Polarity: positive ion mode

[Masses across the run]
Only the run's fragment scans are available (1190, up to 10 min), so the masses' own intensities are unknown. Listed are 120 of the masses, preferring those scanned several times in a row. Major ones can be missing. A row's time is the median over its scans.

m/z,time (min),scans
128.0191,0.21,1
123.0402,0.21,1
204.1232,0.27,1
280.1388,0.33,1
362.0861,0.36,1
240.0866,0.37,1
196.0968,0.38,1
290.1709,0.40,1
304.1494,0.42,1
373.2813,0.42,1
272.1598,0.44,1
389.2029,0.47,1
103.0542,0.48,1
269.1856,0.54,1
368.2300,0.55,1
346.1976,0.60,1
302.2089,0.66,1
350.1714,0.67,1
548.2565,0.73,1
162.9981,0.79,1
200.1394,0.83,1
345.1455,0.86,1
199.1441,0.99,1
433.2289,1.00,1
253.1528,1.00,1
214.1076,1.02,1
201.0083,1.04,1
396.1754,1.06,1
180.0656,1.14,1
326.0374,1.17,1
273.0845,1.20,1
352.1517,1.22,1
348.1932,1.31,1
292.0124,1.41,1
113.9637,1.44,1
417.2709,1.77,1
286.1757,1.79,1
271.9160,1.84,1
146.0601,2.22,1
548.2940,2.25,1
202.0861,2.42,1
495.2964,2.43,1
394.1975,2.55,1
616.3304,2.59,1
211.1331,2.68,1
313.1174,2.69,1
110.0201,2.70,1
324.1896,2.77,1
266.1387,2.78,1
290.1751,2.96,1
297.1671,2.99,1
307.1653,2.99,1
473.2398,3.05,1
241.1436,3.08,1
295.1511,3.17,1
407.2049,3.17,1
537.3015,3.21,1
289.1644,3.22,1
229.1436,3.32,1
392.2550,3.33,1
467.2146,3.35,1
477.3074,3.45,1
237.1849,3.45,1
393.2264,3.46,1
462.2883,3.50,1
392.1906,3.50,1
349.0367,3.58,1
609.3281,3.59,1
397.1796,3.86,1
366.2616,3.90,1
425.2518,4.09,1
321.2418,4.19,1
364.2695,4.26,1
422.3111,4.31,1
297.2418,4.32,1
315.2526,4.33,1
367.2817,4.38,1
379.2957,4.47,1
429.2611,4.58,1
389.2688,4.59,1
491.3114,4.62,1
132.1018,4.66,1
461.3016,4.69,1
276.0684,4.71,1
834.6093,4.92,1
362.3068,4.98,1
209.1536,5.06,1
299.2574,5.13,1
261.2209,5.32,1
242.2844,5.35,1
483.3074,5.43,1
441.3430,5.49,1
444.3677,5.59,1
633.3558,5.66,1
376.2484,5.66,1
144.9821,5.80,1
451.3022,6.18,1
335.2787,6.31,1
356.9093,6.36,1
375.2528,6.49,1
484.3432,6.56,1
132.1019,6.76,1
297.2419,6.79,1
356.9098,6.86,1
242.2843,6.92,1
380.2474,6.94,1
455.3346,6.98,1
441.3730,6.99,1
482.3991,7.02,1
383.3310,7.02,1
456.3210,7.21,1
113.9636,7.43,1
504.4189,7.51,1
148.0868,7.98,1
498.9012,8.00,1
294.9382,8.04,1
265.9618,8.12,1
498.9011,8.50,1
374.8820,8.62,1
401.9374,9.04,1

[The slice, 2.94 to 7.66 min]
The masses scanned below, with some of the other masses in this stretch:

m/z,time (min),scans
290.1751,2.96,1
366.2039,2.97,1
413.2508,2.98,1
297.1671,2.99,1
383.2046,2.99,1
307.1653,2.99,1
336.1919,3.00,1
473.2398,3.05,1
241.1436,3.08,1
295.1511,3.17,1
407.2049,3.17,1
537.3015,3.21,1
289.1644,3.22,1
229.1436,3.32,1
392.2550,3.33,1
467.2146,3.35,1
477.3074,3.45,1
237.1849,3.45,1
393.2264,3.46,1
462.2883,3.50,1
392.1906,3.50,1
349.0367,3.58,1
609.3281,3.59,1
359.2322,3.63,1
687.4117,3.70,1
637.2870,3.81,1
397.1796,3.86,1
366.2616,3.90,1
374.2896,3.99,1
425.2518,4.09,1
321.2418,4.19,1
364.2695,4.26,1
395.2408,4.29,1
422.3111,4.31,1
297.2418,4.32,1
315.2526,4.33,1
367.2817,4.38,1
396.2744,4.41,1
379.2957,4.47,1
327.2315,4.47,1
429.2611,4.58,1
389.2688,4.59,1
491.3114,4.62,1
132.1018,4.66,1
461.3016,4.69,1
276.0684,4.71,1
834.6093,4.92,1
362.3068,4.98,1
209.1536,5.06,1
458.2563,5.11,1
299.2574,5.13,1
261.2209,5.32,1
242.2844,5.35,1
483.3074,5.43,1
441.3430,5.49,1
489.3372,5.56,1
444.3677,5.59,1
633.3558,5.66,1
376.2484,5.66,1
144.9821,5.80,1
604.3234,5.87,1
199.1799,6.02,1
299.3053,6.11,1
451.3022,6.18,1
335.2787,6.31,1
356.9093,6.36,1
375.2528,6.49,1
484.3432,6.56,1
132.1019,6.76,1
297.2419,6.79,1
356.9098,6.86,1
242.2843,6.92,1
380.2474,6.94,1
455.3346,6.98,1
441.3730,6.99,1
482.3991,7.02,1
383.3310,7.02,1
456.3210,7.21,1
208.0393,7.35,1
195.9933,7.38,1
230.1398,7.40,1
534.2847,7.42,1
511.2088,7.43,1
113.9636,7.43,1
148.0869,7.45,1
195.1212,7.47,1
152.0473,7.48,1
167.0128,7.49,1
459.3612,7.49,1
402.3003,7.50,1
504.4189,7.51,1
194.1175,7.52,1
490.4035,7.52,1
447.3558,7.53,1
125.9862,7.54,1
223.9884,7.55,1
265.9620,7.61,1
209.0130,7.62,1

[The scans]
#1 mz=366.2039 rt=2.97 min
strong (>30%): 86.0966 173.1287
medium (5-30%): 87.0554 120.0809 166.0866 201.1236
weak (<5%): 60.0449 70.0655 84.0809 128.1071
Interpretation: Tentatively Ser-Leu-Phe, CC(C)CC(NC(=O)C(N)CO)C(=O)NC(Cc1ccccc1)C(=O)O or a related isomer (C18H27N3O5, [M+H]+). Class: Polypeptides.
Peak assignments:
60.0449: C2H6NO+
84.0809: C5H10N+
86.0966: C5H12N+
87.0554: C3H7N2O+
120.0809: C8H10N+
128.1071: C7H14NO+
166.0866: C9H12NO2+
173.1287: C8H17N2O2+
201.1236: C9H17N2O3+
Chance of each structure for C18H27N3O5 [M+H]+:
Ser-Leu-Phe, CC(C)CC(NC(=O)C(N)CO)C(=O)NC(Cc1ccccc1)C(=O)O (0.26)
Ser-Ile-Phe, CCC(C)C(NC(=O)C(N)CO)C(=O)NC(Cc1ccccc1)C(=O)O (0.07)
none of these (0.67)

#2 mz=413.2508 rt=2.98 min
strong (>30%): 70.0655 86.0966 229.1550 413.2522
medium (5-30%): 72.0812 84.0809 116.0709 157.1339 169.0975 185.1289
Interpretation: Ranked ion formulas (unconfirmed): C18H33N6O5+ 0.53. If right, neutral C18H32N6O5, [M+H]+. Under C18H33N6O5+: assigned ions: 229.1550 C11H21N2O3+, 185.1289 C9H17N2O2+, 169.0975 C8H13N2O2+, 157.1339 C8H17N2O+, 116.0709 C5H10NO2+, 86.0966 C5H12N+, 84.0809 C5H10N+, 72.0812 C4H10N+, 70.0655 C4H8N+.

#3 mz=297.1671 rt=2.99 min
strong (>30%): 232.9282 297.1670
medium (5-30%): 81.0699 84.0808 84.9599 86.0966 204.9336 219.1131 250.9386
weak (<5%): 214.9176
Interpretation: Likely inorganic or metal-containing ion. A better scan would help confirm this.

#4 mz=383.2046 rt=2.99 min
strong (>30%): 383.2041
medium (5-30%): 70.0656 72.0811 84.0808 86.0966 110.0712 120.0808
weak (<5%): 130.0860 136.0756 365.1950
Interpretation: Mass differences fit H2O to 365.1950. Fragments with one fitting formula: 120.0808 C8H10N+, 110.0712 C5H8N3+, 86.0966 C5H12N+, 84.0808 C5H10N+, 72.0811 C4H10N+, 70.0656 C4H8N+. Possible markers: 120.0808 (phenylalanine immonium), 110.0712 (histidine immonium), 86.0966 (leucine or isoleucine immonium). Ranked ion formulas (unconfirmed): C16H27N6O5+ 0.12.

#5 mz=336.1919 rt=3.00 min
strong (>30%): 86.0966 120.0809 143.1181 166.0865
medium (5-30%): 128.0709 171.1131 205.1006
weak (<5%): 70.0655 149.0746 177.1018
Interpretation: Tentatively Gly-Leu-Phe, CC(C)CC(NC(=O)CN)C(=O)NC(Cc1ccccc1)C(=O)O or a related isomer (C17H25N3O4, [M+H]+).
Peak assignments:
70.0655: C4H8N+
86.0966: C5H12N+
120.0809: C8H10N+
128.0709: C6H10NO2+
143.1181: C7H15N2O+
166.0865: C9H12NO2+
171.1131: C8H15N2O2+
205.1006: C16H13+
Chance of each structure for C17H25N3O4 [M+H]+:
Gly-Leu-Phe, CC(C)CC(NC(=O)CN)C(=O)NC(Cc1ccccc1)C(=O)O (0.29)
Gly-Phe-Leu, CC(C)CC(NC(=O)C(Cc1ccccc1)NC(=O)CN)C(=O)O (0.05)
Gly-Phe-Ile, CCC(C)C(NC(=O)C(Cc1ccccc1)NC(=O)CN)C(=O)O (0.05)
Gly-Ile-Phe, CCC(C)C(NC(=O)CN)C(=O)NC(Cc1ccccc1)C(=O)O (0.05)
none of these (0.56)

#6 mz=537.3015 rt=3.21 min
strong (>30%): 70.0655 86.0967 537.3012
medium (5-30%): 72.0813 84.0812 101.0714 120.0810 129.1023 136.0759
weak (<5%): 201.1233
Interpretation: Ion formula probably C23H42N6NaO7+. The call may need more than this one scan.
Peak assignments:
70.0655: C4H8N+
72.0813: C4H10N+
84.0812: C5H10N+
86.0967: C5H12N+
101.0714: C4H9N2O+
120.0810: C8H10N+
129.1023: C6H13N2O+
136.0759: C8H10NO+
201.1233: C9H17N2O3+
537.3012: C23H42N6NaO7+ precursor

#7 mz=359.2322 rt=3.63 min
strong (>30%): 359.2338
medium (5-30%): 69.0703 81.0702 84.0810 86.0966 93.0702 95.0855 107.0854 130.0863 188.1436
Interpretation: Ranked ion formulas (unconfirmed): C21H31N2O3+ 0.50. If right, neutral C21H30N2O3, [M+H]+. Under C21H31N2O3+: fragment formulas: 188.1436 C13H18N+, 130.0863 C6H12NO2+, 107.0854 C8H11+, 95.0855 C7H11+, 93.0702 C7H9+, 86.0966 C5H12N+, 84.0810 C5H10N+, 81.0702 C6H9+, 69.0703 C5H9+.

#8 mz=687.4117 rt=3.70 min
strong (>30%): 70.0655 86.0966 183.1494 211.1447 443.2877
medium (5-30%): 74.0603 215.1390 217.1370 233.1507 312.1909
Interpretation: Likely formula C32H58N6O8S ([M+H]+, ion C32H59N6O8S+).
Peak assignments:
70.0655: C4H8N+
74.0603: C3H8NO+
86.0966: C5H12N+
183.1494: C10H19N2O+
211.1447: C11H19N2O2+
215.1390: C10H19N2O3+
217.1370: C10H21N2OS+
443.2877: C21H39N4O6+

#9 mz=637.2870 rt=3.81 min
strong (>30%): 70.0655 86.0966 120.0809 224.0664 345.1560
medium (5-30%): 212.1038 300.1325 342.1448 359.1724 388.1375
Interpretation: Ion formula probably C33H41N4O9+.
Peak assignments:
70.0655: C4H8N+
86.0966: C5H12N+
120.0809: C8H10N+
212.1038: C9H14N3O3+
224.0664: C9H10N3O4+
300.1325: C13H20N2O6+•
342.1448: C18H20N3O4+
359.1724: C18H23N4O4+
388.1375: C18H20N4O6+•

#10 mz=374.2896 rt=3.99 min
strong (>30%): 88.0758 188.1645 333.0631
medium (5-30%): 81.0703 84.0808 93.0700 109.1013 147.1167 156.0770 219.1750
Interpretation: Ion formula probably C20H40NO5+.
Peak assignments:
81.0703: C6H9+
93.0700: C7H9+
109.1013: C8H13+
147.1167: C11H15+
188.1645: C10H22NO2+

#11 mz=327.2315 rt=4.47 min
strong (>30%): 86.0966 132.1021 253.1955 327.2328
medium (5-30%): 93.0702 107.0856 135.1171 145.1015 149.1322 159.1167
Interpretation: Fragments with one fitting formula: 159.1167 C12H15+, 149.1322 C11H17+, 145.1015 C11H13+, 135.1171 C10H15+, 107.0856 C8H11+, 93.0702 C7H9+, 86.0966 C5H12N+. Possible markers: 86.0966 (leucine or isoleucine immonium).

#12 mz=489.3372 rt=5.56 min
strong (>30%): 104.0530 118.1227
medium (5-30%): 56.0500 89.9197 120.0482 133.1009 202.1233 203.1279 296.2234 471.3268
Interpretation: Mass differences fit H2O to 471.3268. Fragments with one fitting formula: 133.1009 C10H13+, 118.1227 C6H16NO+, 56.0500 C3H6N+.

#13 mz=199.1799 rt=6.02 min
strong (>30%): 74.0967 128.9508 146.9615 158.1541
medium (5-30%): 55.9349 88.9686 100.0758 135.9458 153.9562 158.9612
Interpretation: Ion formula probably C11H23N2O+. Some main peaks are unassigned, so the spectrum may be mixed.

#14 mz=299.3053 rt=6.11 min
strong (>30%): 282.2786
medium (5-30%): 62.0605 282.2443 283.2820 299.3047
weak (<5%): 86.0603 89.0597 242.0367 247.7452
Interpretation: Likely formula C18H38N2O ([M+H]+, ion C18H39N2O+).
Peak assignments:
62.0605: C2H8NO+
282.2786: C18H36NO+ (loss of NH3)
299.3047: C18H39N2O+ precursor
Chance of each structure for C18H38N2O [M+H]+:
N-(2-aminoethyl)hexadecanamide, CCCCCCCCCCCCCCCC(=O)NCCN (0.45)
none of these (0.55)

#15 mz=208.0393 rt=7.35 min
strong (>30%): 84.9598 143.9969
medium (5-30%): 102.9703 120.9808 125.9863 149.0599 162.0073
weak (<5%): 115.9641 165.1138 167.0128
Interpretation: Reads as calcium adduct ion (CaC7H10N3O2+).

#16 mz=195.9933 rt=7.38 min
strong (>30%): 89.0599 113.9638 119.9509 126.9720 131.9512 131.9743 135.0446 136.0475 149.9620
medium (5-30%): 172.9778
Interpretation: Likely inorganic or metal-containing ion.

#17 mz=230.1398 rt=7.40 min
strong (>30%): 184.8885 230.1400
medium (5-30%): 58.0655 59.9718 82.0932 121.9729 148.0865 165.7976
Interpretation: Ion formula probably C12H16N5+. A better scan would help confirm this.

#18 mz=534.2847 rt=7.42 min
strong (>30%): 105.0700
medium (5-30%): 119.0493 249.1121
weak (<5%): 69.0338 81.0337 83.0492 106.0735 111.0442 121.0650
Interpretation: Ranked ion formulas (unconfirmed): C32H40NO6+ 0.77; C24H44N3O8S+ 0.09. Under C32H40NO6+: fragments: 249.1121 C14H17O4+, 119.0493 C8H7O+, 105.0700 C8H9+.

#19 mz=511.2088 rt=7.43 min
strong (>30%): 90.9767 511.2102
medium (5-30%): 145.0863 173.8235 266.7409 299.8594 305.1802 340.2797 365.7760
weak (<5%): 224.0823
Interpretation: Ion formula probably C30H32NaO6+. A better scan would help confirm this.

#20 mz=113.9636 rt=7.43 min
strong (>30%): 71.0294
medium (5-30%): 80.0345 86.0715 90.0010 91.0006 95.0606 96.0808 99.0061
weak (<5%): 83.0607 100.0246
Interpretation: Reads as iron adduct ion (FeC2H4NO+). A better scan would help confirm this.

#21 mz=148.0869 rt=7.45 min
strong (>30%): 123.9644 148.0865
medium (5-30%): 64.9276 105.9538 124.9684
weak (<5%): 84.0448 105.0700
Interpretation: Ion formula probably C8H10N3+. A better scan would help confirm this. Some main peaks are unassigned, so the spectrum may be mixed.

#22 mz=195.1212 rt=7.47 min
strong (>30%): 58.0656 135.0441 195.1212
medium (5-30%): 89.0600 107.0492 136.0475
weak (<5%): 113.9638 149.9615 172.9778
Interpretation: [M]+ of C11H16NO2; best candidate, uncertain: (4-carboxyphenyl)methyl-trimethylazanium, C[N+](C)(C)Cc1ccc(C(=O)O)cc1. The selected precursor is its M+1 isotope peak.

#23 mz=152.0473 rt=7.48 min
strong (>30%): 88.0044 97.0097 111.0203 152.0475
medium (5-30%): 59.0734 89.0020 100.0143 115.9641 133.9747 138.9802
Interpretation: Ion formula probably C6H11KNO+. This ion alone may not settle the call. Some main peaks are unassigned, so the spectrum may be mixed.

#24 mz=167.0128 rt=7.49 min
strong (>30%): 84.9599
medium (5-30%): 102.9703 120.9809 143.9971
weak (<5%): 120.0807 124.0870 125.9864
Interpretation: Likely inorganic or metal-containing ion.

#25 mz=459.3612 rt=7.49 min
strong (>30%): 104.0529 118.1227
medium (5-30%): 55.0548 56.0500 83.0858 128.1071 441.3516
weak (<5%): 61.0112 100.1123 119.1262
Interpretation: Likely formula C25H50N2O3S ([M+H]+, ion C25H51N2O3S+). Class: Carboxylic acids and derivatives.
Peak assignments:
55.0548: C4H7+
56.0500: C3H6N+
61.0112: C2H5S+
83.0858: C6H11+
104.0529: C4H10NS+
118.1227: C6H16NO+
128.1071: C7H14NO+
441.3516: C25H49N2O2S+ (loss of H2O)
Chance of each structure for C25H50N2O3S [M+H]+:
CCCCCCCCCCCCCC(=O)NC(CCSC)C(=O)NC(CO)CC(C)C (in silico) (0.10)
none of these (0.90)

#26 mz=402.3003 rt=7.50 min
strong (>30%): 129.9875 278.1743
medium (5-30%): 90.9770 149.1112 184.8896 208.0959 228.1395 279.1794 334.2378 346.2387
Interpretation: A weak lead: FA 16:1 amide of phenylalanine, C25H39NO3, [M+H]+. A better scan would help confirm this.
Peak assignments:
228.1395: C15H18NO+
278.1743: C16H24NO3+
334.2378: C20H32NO3+ (loss of C5H8)
346.2387: C21H32NO3+ (loss of C4H8)

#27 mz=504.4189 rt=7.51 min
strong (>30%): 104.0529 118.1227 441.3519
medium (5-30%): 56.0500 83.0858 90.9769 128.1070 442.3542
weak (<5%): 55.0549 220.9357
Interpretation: Fragments with one fitting formula: 128.1070 C7H14NO+, 118.1227 C6H16NO+, 83.0858 C6H11+, 56.0500 C3H6N+.

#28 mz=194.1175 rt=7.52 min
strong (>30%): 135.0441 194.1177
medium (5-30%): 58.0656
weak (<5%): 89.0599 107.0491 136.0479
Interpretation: [M]+ of C11H16NO2; best candidate, uncertain: (4-carboxyphenyl)methyl-trimethylazanium, C[N+](C)(C)Cc1ccc(C(=O)O)cc1.
Peak assignments:
58.0656: C3H8N+
107.0491: C7H7O+ (loss of C4H9NO)
135.0441: C8H7O2+ (loss of C3H9N)
194.1177: C11H16NO2+ precursor
Chance of each structure for C11H16NO2 [M]+:
(4-carboxyphenyl)methyl-trimethylazanium, C[N+](C)(C)Cc1ccc(C(=O)O)cc1 (0.58)
(3-carboxyphenyl)methyl-trimethylazanium, C[N+](C)(C)Cc1cccc(C(=O)O)c1 (0.06)
none of these (0.36)

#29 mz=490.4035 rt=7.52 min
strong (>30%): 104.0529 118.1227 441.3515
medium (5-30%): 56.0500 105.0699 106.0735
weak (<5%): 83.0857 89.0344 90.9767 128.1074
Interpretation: Fragments with one fitting formula: 118.1227 C6H16NO+, 105.0699 C8H9+, 56.0500 C3H6N+.

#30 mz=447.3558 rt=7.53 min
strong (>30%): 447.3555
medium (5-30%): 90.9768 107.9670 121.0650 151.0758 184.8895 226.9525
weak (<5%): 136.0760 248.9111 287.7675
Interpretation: Fragments with one fitting formula: 151.0758 C9H11O2+, 136.0760 C8H10NO+, 121.0650 C8H9O+. Possible markers: 136.0760 (tyrosine immonium).

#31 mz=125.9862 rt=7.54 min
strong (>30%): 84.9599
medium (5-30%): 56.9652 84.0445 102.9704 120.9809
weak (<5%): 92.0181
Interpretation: Reads as calcium adduct ion (CaC3H4NO2+).

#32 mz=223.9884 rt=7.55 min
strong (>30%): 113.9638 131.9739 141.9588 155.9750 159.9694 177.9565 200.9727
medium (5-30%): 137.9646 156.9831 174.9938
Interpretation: Likely inorganic or metal-containing ion.

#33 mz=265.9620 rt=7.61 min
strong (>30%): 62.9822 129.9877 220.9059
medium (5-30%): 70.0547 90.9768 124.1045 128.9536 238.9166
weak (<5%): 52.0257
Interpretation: Likely inorganic or metal-containing ion.

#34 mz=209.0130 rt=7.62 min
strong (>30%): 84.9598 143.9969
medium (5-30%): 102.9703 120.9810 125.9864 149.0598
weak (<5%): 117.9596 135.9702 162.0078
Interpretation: Likely inorganic or metal-containing ion.

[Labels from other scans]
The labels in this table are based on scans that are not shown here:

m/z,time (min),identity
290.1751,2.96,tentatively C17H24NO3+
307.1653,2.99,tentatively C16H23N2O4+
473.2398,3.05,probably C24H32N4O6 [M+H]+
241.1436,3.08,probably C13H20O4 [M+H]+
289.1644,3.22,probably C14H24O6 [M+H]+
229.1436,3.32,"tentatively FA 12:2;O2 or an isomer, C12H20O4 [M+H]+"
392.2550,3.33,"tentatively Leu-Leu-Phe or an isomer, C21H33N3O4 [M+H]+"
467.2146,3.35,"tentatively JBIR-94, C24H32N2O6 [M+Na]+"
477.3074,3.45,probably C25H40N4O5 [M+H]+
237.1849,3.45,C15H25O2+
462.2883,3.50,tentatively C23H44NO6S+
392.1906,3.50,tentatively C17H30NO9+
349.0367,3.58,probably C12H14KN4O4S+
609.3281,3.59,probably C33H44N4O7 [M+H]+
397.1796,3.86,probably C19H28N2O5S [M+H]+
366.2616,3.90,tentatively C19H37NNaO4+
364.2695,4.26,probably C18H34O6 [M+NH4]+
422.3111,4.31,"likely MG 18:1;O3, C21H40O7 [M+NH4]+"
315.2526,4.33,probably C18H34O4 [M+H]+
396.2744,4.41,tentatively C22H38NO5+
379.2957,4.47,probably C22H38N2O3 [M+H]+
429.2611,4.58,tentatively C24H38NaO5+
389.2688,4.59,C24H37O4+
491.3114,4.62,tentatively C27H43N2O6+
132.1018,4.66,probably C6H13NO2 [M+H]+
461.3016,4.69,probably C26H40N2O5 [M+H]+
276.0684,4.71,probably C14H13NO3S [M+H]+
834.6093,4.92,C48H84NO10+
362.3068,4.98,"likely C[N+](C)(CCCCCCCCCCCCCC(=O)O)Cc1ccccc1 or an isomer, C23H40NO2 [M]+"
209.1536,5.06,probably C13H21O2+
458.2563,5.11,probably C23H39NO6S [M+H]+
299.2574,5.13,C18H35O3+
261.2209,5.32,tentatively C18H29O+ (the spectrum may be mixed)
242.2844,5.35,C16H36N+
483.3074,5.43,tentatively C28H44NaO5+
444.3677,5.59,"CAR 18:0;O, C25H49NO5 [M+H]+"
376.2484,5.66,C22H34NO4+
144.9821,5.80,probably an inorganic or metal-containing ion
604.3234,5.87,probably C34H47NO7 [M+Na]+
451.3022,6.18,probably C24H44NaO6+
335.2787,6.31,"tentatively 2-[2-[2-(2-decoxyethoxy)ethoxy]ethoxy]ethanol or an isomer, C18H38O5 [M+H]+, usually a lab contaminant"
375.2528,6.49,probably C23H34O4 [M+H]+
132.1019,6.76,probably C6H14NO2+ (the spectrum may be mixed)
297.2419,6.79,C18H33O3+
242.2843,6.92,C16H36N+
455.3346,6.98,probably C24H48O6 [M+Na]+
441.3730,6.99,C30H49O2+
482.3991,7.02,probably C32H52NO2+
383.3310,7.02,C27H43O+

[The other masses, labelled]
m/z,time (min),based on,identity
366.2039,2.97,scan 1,"tentatively Ser-Leu-Phe or an isomer, C18H27N3O5 [M+H]+"
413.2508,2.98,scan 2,unassigned
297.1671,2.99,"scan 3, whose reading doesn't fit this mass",unassigned
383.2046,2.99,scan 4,unassigned
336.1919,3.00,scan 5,"tentatively Gly-Leu-Phe or an isomer, C17H25N3O4 [M+H]+"
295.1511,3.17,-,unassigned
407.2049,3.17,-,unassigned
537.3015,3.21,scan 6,tentatively C23H42N6NaO7+
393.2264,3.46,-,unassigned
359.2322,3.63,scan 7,unassigned
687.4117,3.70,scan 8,probably C32H58N6O8S [M+H]+
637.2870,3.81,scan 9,tentatively C33H41N4O9+
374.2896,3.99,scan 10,tentatively C20H40NO5+
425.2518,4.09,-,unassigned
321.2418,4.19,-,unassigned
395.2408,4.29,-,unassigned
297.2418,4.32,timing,probably [M+H-H2O]+ of the molecule that gives 315.2526 (C18H34O4)
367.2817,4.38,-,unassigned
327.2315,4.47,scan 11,unassigned
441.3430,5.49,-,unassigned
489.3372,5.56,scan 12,unassigned
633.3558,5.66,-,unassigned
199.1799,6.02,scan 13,tentatively C11H23N2O+ (the spectrum may be mixed)
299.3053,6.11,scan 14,probably C18H38N2O [M+H]+
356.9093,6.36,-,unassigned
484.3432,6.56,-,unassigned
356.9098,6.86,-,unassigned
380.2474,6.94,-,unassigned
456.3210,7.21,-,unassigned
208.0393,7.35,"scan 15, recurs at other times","probably a calcium adduct ion (perhaps background, or a peak's tail)"
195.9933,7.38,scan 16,probably an inorganic or metal-containing ion
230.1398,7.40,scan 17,tentatively C12H16N5+
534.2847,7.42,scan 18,unassigned
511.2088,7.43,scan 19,tentatively C30H32NaO6+
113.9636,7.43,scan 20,probably an iron adduct ion
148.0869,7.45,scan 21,tentatively C8H10N3+ (the spectrum may be mixed)
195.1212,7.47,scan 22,perhaps an isotope peak of C11H16NO2+
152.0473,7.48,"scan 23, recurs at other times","tentatively C6H11KNO+ (the spectrum may be mixed) (perhaps background, or a peak's tail)"
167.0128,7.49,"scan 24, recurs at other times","probably an inorganic or metal-containing ion (perhaps background, or a peak's tail)"
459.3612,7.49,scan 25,probably C25H50N2O3S [M+H]+
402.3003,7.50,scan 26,"tentatively FA 16:1 amide of phenylalanine, C25H39NO3 [M+H]+"
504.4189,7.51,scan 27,unassigned
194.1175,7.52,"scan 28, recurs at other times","tentatively (4-carboxyphenyl)methyl-trimethylazanium, C11H16NO2 [M]+, usually a lab contaminant (perhaps background, or a peak's tail)"
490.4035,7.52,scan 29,unassigned
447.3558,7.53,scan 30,unassigned
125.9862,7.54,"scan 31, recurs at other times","probably a calcium adduct ion (perhaps background, or a peak's tail)"
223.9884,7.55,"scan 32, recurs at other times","probably an inorganic or metal-containing ion (perhaps background, or a peak's tail)"
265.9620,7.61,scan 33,probably an inorganic or metal-containing ion
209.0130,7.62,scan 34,probably an inorganic or metal-containing ion

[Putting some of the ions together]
- At 4.33 min, 2 masses probably come from one molecule, C18H34O4: 315.2526 [M+H]+ and 297.2418 [M+H-H2O]+.